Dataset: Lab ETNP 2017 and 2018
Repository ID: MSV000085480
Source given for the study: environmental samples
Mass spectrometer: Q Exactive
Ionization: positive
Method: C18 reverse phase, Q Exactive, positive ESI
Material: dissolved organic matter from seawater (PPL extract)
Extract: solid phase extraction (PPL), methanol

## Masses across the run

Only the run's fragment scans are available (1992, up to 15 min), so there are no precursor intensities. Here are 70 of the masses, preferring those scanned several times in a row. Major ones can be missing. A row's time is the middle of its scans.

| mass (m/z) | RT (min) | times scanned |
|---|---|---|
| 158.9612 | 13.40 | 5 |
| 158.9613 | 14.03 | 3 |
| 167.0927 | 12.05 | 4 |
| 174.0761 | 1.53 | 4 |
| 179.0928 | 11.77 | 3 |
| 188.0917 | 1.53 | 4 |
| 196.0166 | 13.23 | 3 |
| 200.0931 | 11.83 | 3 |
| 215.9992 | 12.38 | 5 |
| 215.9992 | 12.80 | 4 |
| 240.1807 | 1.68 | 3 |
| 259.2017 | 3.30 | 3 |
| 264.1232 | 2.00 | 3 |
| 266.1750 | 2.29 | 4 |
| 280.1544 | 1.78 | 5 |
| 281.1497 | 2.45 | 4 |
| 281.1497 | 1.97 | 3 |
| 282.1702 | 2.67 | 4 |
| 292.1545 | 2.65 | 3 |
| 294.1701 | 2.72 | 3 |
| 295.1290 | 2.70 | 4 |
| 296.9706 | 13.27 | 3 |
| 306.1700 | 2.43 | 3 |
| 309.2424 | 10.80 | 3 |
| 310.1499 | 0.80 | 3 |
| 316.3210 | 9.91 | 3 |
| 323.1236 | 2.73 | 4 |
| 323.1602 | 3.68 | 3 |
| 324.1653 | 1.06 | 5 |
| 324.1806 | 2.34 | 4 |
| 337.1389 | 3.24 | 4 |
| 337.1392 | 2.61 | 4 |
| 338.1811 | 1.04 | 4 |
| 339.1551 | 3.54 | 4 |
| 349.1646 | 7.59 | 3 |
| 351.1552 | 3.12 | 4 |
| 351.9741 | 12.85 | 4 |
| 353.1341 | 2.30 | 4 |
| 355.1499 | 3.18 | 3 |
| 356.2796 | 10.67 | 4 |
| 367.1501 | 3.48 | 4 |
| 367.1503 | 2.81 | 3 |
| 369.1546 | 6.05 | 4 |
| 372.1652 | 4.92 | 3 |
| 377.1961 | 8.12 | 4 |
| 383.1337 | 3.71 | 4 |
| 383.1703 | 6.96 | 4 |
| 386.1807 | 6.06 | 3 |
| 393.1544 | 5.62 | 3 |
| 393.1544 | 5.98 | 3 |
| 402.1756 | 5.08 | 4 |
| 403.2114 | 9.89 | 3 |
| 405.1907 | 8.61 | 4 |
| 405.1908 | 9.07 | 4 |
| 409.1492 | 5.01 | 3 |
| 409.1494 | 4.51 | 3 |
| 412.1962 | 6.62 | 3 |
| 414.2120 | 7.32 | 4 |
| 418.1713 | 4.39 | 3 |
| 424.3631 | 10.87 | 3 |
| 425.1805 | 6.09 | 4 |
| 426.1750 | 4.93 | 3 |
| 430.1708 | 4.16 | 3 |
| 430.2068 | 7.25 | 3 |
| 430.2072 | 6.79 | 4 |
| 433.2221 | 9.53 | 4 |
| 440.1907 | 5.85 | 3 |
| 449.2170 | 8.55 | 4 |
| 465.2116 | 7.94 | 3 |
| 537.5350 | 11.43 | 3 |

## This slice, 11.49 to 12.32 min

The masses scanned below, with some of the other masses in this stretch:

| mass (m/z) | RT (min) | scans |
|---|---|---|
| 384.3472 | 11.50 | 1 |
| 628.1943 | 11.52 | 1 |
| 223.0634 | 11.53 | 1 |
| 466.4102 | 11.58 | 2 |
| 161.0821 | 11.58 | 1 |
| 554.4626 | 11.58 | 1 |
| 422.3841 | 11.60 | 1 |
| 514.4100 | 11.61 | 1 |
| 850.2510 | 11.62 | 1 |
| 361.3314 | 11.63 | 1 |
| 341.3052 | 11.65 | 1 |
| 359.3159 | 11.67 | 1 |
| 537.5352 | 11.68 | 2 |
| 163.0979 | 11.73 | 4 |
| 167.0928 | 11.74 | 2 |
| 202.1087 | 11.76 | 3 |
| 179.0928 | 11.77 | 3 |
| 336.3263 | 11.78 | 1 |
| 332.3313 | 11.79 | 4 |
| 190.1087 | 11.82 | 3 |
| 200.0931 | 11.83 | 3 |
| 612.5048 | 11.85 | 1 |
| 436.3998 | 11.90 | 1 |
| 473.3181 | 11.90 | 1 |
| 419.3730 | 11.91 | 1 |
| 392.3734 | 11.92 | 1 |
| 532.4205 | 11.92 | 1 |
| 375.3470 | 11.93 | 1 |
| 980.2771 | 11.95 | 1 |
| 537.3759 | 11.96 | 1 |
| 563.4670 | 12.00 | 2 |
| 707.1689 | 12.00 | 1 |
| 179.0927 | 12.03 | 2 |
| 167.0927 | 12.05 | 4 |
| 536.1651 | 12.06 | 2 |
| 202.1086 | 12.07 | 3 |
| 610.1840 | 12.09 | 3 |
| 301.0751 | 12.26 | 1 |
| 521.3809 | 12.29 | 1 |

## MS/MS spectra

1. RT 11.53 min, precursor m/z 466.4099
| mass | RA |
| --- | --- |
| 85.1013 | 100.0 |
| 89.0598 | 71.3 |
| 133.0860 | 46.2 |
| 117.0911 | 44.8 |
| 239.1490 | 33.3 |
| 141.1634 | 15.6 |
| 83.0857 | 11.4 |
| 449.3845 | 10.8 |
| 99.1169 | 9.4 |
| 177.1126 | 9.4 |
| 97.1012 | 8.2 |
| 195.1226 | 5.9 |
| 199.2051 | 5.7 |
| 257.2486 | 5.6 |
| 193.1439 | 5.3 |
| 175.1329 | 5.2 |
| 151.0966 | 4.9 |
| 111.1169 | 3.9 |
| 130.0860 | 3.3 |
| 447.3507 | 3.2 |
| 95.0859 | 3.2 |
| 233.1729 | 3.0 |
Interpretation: C25H56NO6+; most likely C25H52O6 as [M+NH4]+. No structure assigned. Likely class: Organooxygen compounds.
Possible structures for C25H52O6 [M+NH4]+ (probability): 0.19 CCCCCCCCCCOCC(C)OCC(C)OCC(C)OCC(C)OCC(C)O (in silico) | 0.04 CCCCCCCCCCOC(C)COC(C)COC(C)COC(C)COC(C)CO | 0.77 none of these
Fragment ions: m/z 83.0857 C6H11+ | m/z 85.1013 C6H13+ | m/z 97.1012 C7H13+ | m/z 99.1169 C7H15+ | m/z 117.0911 C6H13O2+ | m/z 141.1634 C10H21+ | m/z 151.0966 C6H15O4+ | m/z 175.1329 C9H19O3+ | m/z 193.1439 C9H21O4+ | m/z 195.1226 C8H19O5+ | m/z 199.2051 C13H27O+ | m/z 239.1490 C10H23O6+ | m/z 449.3845 C25H53O6+ loss of NH3

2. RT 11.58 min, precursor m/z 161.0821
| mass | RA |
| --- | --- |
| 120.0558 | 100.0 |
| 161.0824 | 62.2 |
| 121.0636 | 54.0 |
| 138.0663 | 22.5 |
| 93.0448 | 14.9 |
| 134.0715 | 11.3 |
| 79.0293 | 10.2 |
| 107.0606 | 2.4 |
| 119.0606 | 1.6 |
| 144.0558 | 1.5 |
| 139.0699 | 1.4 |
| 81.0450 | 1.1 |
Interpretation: Composition C8H9N4+; not identified further.
Fragment ions: m/z 79.0293 C4H3N2+ loss of C4H6N2 | m/z 93.0448 C5H5N2+ loss of C3H4N2 | m/z 120.0558 C6H6N3+ loss of C2H3N | m/z 121.0636 C6H7N3+• | m/z 134.0715 C7H8N3+ loss of HCN | m/z 161.0824 C8H9N4+ precursor

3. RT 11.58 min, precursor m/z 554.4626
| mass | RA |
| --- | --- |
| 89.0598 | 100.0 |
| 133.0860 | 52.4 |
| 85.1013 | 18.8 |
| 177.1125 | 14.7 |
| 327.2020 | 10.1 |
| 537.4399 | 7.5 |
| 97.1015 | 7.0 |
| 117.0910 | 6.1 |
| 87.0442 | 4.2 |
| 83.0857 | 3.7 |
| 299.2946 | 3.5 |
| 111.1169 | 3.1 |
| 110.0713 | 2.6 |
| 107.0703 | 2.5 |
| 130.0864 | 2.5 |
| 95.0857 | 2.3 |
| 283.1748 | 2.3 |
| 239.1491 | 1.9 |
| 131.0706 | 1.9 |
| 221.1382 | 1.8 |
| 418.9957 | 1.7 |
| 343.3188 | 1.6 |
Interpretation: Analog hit: Polidocanol | CCCCCCCCCCCCOCCOCCOCCOCCOCCOCCOCCOCCOCCO | [M+NH4]+ | delta -46.0055 | -CH2O2. Ion C29H64NO8+, neutral C29H60O8. The formula is firmer than the structure.
Fragment ions: m/z 83.0857 C6H11+ | m/z 85.1013 C6H13+ | m/z 87.0442 C4H7O2+ | m/z 97.1015 C7H13+ | m/z 107.0703 C4H11O3+ | m/z 111.1169 C8H15+ | m/z 117.0910 C6H13O2+ | m/z 131.0706 C6H11O3+ | m/z 239.1491 C10H23O6+ | m/z 283.1748 C12H27O7+ | m/z 327.2020 C14H31O8+

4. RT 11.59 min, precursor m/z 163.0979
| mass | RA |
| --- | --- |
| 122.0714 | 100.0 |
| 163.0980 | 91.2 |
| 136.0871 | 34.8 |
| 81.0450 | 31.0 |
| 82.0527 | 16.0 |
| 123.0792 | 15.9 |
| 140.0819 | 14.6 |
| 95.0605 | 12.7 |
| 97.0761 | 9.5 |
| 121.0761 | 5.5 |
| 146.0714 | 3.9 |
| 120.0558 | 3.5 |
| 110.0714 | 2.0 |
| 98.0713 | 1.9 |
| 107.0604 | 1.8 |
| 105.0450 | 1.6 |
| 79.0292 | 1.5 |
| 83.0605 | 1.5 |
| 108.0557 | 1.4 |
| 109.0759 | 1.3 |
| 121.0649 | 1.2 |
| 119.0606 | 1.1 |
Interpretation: Composition C8H11N4+; not identified further.
Fragment ions: m/z 81.0450 C4H5N2+ loss of C4H6N2 | m/z 95.0605 C5H7N2+ loss of C3H4N2 | m/z 97.0761 C5H9N2+ loss of C3H2N2 | m/z 121.0761 C7H9N2+ loss of CH2N2 | m/z 122.0714 C6H8N3+ loss of C2H3N | m/z 123.0792 C6H9N3+• | m/z 136.0871 C7H10N3+ loss of HCN | m/z 163.0980 C8H11N4+ precursor

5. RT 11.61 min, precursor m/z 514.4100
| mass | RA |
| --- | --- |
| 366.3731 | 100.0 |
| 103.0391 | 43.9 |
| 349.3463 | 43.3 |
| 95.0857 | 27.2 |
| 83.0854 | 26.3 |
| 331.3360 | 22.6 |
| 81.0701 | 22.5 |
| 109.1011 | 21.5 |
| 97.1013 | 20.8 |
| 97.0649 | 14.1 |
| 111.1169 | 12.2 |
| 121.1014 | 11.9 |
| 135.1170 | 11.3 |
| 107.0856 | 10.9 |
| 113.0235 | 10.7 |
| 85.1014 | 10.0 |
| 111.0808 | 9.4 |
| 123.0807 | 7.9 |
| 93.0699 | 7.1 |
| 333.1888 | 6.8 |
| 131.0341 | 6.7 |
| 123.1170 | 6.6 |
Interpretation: Best ion formula, uncertain: C29H56NO6+.
Fragment ions: m/z 81.0701 C6H9+ | m/z 83.0854 C6H11+ | m/z 85.1014 C6H13+ | m/z 93.0699 C7H9+ | m/z 95.0857 C7H11+ | m/z 97.0649 C6H9O+ | m/z 97.1013 C7H13+ | m/z 103.0391 C4H7O3+ | m/z 107.0856 C8H11+ | m/z 109.1011 C8H13+ | m/z 111.0808 C7H11O+ | m/z 111.1169 C8H15+ | m/z 113.0235 C5H5O3+ | m/z 121.1014 C9H13+ | m/z 123.0807 C8H11O+ | m/z 123.1170 C9H15+ | m/z 131.0341 C5H7O4+ | m/z 135.1170 C10H15+ | m/z 331.3360 C24H43+ loss of C5H13NO6 | m/z 349.3463 C24H45O+ loss of C5H11NO5 | m/z 366.3731 C24H48NO+ loss of C5H8O5

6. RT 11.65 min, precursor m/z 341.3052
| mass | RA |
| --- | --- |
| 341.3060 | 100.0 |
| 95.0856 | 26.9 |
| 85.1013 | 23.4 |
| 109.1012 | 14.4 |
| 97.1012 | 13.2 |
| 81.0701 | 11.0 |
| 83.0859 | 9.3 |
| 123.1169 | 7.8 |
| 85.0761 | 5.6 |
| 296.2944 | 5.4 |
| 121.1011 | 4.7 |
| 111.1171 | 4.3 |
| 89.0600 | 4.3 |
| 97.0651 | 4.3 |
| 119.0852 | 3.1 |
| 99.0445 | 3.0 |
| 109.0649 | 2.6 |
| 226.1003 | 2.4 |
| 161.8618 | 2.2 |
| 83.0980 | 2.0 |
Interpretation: Composition C21H41O3+; not identified further. Likely class: Glycerolipids.
Fragment ions: m/z 81.0701 C6H9+ | m/z 83.0859 C6H11+ | m/z 85.1013 C6H13+ | m/z 95.0856 C7H11+ | m/z 97.0651 C6H9O+ | m/z 97.1012 C7H13+ | m/z 99.0445 C5H7O2+ | m/z 109.0649 C7H9O+ | m/z 109.1012 C8H13+ | m/z 111.1171 C8H15+ | m/z 119.0852 C9H11+ | m/z 121.1011 C9H13+ | m/z 123.1169 C9H15+ | m/z 341.3060 C21H41O3+ precursor

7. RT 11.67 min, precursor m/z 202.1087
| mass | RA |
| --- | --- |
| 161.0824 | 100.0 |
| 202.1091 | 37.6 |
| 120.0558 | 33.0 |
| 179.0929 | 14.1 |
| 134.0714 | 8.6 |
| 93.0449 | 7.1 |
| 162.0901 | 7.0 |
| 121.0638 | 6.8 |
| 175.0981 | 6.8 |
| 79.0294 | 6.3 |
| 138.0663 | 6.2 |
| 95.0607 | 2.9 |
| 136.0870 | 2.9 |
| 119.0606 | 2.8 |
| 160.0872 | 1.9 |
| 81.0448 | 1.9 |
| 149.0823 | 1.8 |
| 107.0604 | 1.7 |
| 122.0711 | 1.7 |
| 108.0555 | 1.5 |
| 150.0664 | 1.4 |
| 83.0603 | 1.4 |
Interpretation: Composition C10H12N5+; not identified further.
Fragment ions: m/z 79.0294 C4H3N2+ loss of C6H9N3 | m/z 93.0449 C5H5N2+ loss of C5H7N3 | m/z 120.0558 C6H6N3+ loss of C4H6N2 | m/z 134.0714 C7H8N3+ loss of C3H4N2 | m/z 161.0824 C8H9N4+ loss of C2H3N | m/z 175.0981 C9H11N4+ loss of HCN | m/z 202.1091 C10H12N5+ precursor

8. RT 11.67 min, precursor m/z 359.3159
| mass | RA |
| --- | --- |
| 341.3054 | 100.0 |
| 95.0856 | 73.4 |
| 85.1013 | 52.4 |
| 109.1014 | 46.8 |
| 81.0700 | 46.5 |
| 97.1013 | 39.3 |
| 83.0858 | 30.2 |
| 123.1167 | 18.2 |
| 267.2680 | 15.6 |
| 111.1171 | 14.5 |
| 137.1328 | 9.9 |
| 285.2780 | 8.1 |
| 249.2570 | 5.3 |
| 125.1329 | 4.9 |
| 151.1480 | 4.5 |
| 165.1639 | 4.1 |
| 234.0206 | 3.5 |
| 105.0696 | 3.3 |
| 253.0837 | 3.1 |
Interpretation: Tentative: MG 18:0 (C21H42O4, [M+H]+). Compound class: monoacylglycerol.
Fragment ions: m/z 81.0700 C6H9+ | m/z 83.0858 C6H11+ | m/z 85.1013 C6H13+ | m/z 95.0856 C7H11+ | m/z 97.1013 C7H13+ | m/z 109.1014 C8H13+ | m/z 111.1171 C8H15+ | m/z 123.1167 C9H15+ | m/z 125.1329 C9H17+ | m/z 137.1328 C10H17+ | m/z 151.1480 C11H19+ | m/z 165.1639 C12H21+ | m/z 249.2570 C18H33+ | m/z 267.2680 C18H35O+ loss of C3H8O3 | m/z 285.2780 C18H37O2+ loss of C3H6O2 | m/z 341.3054 C21H41O3+ loss of H2O

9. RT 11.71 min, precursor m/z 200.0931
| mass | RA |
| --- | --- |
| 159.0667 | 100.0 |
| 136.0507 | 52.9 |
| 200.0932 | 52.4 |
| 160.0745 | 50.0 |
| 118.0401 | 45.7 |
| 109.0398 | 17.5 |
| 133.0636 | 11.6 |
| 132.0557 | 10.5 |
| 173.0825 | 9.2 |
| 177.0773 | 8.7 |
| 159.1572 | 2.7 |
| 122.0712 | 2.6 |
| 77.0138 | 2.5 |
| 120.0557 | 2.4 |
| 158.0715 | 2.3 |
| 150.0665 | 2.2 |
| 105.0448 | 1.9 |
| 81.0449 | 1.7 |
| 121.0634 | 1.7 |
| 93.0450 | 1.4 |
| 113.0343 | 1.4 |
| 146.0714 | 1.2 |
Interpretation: Composition C10H10N5+; not identified further.
Fragment ions: m/z 118.0401 C6H4N3+ loss of C4H6N2 | m/z 132.0557 C7H6N3+ loss of C3H4N2 | m/z 133.0636 C7H7N3+• | m/z 159.0667 C8H7N4+ loss of C2H3N | m/z 160.0745 C8H8N4+• | m/z 173.0825 C9H9N4+ loss of HCN | m/z 200.0932 C10H10N5+ precursor

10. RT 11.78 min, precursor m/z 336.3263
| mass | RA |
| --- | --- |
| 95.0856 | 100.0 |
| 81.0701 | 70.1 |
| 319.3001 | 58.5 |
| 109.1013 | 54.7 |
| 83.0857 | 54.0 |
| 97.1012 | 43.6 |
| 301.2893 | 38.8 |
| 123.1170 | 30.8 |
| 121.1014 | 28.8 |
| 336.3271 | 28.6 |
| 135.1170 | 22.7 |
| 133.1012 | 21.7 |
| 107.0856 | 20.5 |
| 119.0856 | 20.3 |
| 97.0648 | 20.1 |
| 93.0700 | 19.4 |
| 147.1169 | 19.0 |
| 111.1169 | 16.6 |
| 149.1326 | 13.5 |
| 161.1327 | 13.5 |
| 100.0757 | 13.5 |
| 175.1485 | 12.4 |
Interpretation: C22H42NO+; most likely C22H41NO as [M+H]+. No structure assigned.
Fragment ions: m/z 81.0701 C6H9+ | m/z 83.0857 C6H11+ | m/z 93.0700 C7H9+ | m/z 95.0856 C7H11+ | m/z 97.0648 C6H9O+ | m/z 97.1012 C7H13+ | m/z 100.0757 C5H10NO+ | m/z 107.0856 C8H11+ | m/z 109.1013 C8H13+ | m/z 111.1169 C8H15+ | m/z 119.0856 C9H11+ | m/z 121.1014 C9H13+ | m/z 123.1170 C9H15+ | m/z 133.1012 C10H13+ | m/z 135.1170 C10H15+ | m/z 147.1169 C11H15+ | m/z 149.1326 C11H17+ loss of C11H25NO | m/z 161.1327 C12H17+ | m/z 175.1485 C13H19+ | m/z 301.2893 C22H37+ loss of H2O + NH3 | m/z 319.3001 C22H39O+ loss of NH3 | m/z 336.3271 C22H42NO+ precursor

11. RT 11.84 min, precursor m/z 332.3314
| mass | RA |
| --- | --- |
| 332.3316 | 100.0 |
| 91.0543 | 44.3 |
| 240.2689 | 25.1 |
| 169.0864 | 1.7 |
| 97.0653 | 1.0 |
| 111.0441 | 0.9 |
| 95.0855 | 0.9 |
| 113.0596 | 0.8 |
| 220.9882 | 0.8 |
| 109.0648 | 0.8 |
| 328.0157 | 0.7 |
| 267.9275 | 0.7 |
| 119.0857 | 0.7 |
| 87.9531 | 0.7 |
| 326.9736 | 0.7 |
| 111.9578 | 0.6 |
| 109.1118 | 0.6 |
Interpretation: [M]+ of C23H42N: Benzyl-dimethyl-tetradecylammonium, CCCCCCCCCCCCCC[N+](C)(C)Cc1ccccc1, or an isomer much like it.
Fragment ions: m/z 91.0543 C7H7+ | m/z 240.2689 C16H34N+ loss of C7H8 | m/z 332.3316 C23H42N+ precursor

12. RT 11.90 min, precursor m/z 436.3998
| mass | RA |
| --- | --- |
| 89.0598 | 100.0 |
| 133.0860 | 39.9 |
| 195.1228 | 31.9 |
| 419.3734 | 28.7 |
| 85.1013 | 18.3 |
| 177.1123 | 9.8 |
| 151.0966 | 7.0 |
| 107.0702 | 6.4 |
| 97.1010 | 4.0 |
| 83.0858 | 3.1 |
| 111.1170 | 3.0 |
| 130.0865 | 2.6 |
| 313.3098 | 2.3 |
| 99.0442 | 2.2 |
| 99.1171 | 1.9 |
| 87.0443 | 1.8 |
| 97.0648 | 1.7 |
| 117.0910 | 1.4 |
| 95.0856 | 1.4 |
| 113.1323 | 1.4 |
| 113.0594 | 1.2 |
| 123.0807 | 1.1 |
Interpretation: Likely 2-[2-[2-(2-hexadecoxyethoxy)ethoxy]ethoxy]ethanol, CCCCCCCCCCCCCCCCOCCOCCOCCOCCO or a close isomer (C24H50O5, [M+NH4]+). Likely class: Organooxygen compounds.
Fragment ions: m/z 85.1013 C6H13+ | m/z 97.1010 C7H13+ | m/z 107.0702 C4H11O3+ | m/z 151.0966 C6H15O4+ | m/z 195.1228 C8H19O5+ | m/z 419.3734 C24H51O5+ loss of NH3

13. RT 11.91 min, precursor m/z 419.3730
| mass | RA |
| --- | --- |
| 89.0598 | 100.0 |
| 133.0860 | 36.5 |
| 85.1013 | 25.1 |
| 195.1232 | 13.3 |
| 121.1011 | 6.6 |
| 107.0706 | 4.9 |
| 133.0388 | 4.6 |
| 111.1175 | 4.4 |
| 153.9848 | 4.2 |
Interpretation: Appears at about the same time as scan 12, and together they fit one molecule, C24H50O5, as [M+NH4]+ there and [M+H]+ here. So this ion is probably C24H51O5+.
Fragment ions: m/z 85.1013 C6H13+ | m/z 107.0706 C4H11O3+ | m/z 111.1175 C8H15+ | m/z 121.1011 C9H13+ | m/z 195.1232 C8H19O5+

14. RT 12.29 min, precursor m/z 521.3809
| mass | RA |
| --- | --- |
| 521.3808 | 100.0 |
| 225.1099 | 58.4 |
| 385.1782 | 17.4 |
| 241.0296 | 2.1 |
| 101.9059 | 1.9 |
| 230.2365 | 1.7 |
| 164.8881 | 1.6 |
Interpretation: C29H54NaO6+; most likely C29H54O6 as [M+Na]+. No structure assigned. Likely class: Fatty Acyls. This ion alone may not settle the call.
Fragment ions: m/z 225.1099 C10H18NaO4+ | m/z 521.3808 C29H54NaO6+ precursor

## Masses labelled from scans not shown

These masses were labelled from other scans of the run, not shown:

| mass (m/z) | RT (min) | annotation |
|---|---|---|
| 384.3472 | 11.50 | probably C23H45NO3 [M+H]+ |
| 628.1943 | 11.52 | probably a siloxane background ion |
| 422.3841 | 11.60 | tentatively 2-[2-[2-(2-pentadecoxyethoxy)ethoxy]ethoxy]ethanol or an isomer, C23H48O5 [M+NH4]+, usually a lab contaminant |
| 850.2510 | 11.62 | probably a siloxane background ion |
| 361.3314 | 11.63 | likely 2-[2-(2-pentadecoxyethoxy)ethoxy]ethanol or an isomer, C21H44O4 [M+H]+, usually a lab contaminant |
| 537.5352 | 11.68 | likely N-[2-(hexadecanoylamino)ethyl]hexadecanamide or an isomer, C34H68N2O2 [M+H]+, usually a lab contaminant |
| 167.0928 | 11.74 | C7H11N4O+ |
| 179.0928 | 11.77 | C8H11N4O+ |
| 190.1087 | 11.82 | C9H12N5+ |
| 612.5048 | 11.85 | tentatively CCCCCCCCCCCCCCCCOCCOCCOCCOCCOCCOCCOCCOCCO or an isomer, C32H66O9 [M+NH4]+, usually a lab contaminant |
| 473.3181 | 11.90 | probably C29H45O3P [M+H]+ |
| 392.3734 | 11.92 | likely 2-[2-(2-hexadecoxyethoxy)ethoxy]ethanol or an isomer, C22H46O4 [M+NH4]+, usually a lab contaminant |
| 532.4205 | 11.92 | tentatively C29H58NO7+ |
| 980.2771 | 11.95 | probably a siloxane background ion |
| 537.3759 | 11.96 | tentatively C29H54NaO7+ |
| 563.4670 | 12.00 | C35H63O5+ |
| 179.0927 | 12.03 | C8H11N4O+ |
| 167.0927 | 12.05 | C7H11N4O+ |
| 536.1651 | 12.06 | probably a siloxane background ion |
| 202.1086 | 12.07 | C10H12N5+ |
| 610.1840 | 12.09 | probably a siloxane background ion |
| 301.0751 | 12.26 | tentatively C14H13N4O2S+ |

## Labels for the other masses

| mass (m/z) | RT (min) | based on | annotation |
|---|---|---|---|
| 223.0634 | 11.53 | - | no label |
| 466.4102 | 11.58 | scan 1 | probably C25H52O6 [M+NH4]+, in a PEG-type series, so probably a contaminant |
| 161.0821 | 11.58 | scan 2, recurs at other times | C8H9N4+ (perhaps background, or a peak's tail) |
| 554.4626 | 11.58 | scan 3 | probably C29H60O8 [M+NH4]+, in a PEG-type series, so probably a contaminant |
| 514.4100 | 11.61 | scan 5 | tentatively C29H56NO6+ |
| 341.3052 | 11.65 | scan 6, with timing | probably [M+H-H2O]+ of the molecule that gives 359.3159 (tentatively MG 18:0 or an isomer) |
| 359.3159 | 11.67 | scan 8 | tentatively MG 18:0 or an isomer, C21H42O4 [M+H]+ |
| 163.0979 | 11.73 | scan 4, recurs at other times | C8H11N4+ (perhaps background, or a peak's tail) |
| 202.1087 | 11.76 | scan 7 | C10H12N5+ |
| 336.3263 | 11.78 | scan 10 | probably C22H41NO [M+H]+ |
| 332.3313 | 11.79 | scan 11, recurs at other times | Benzyl-dimethyl-tetradecylammonium or an isomer, C23H42N [M]+, usually a lab contaminant (perhaps background, or a peak's tail) |
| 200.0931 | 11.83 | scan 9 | C10H10N5+ |
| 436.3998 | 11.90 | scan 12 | likely 2-[2-[2-(2-hexadecoxyethoxy)ethoxy]ethoxy]ethanol or an isomer, C24H50O5 [M+NH4]+, usually a lab contaminant |
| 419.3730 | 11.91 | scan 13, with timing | probably [M+H]+ of the molecule that gives 436.3998 (C24H50O5), usually a lab contaminant |
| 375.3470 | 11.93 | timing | probably [M+H]+ of the molecule that gives 392.3734 (likely 2-[2-(2-hexadecoxyethoxy)ethoxy]ethanol or an isomer), usually a lab contaminant |
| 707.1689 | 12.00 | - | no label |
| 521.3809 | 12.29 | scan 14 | probably C29H54O6 [M+Na]+ |

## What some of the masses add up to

- At 11.67 min, 2 masses probably come from one molecule, tentatively MG 18:0 or an isomer (C21H42O4): 359.3159 [M+H]+ and 341.3052 [M+H-H2O]+.
- At 11.90 min, 2 masses probably come from one molecule, likely 2-[2-[2-(2-hexadecoxyethoxy)ethoxy]ethoxy]ethanol or an isomer (C24H50O5), usually a lab contaminant: 436.3998 [M+NH4]+ and 419.3730 [M+H]+.
- At 11.92 min, 2 masses probably come from one molecule, likely 2-[2-(2-hexadecoxyethoxy)ethoxy]ethanol or an isomer (C22H46O4), usually a lab contaminant: 392.3734 [M+NH4]+ and 375.3470 [M+H]+.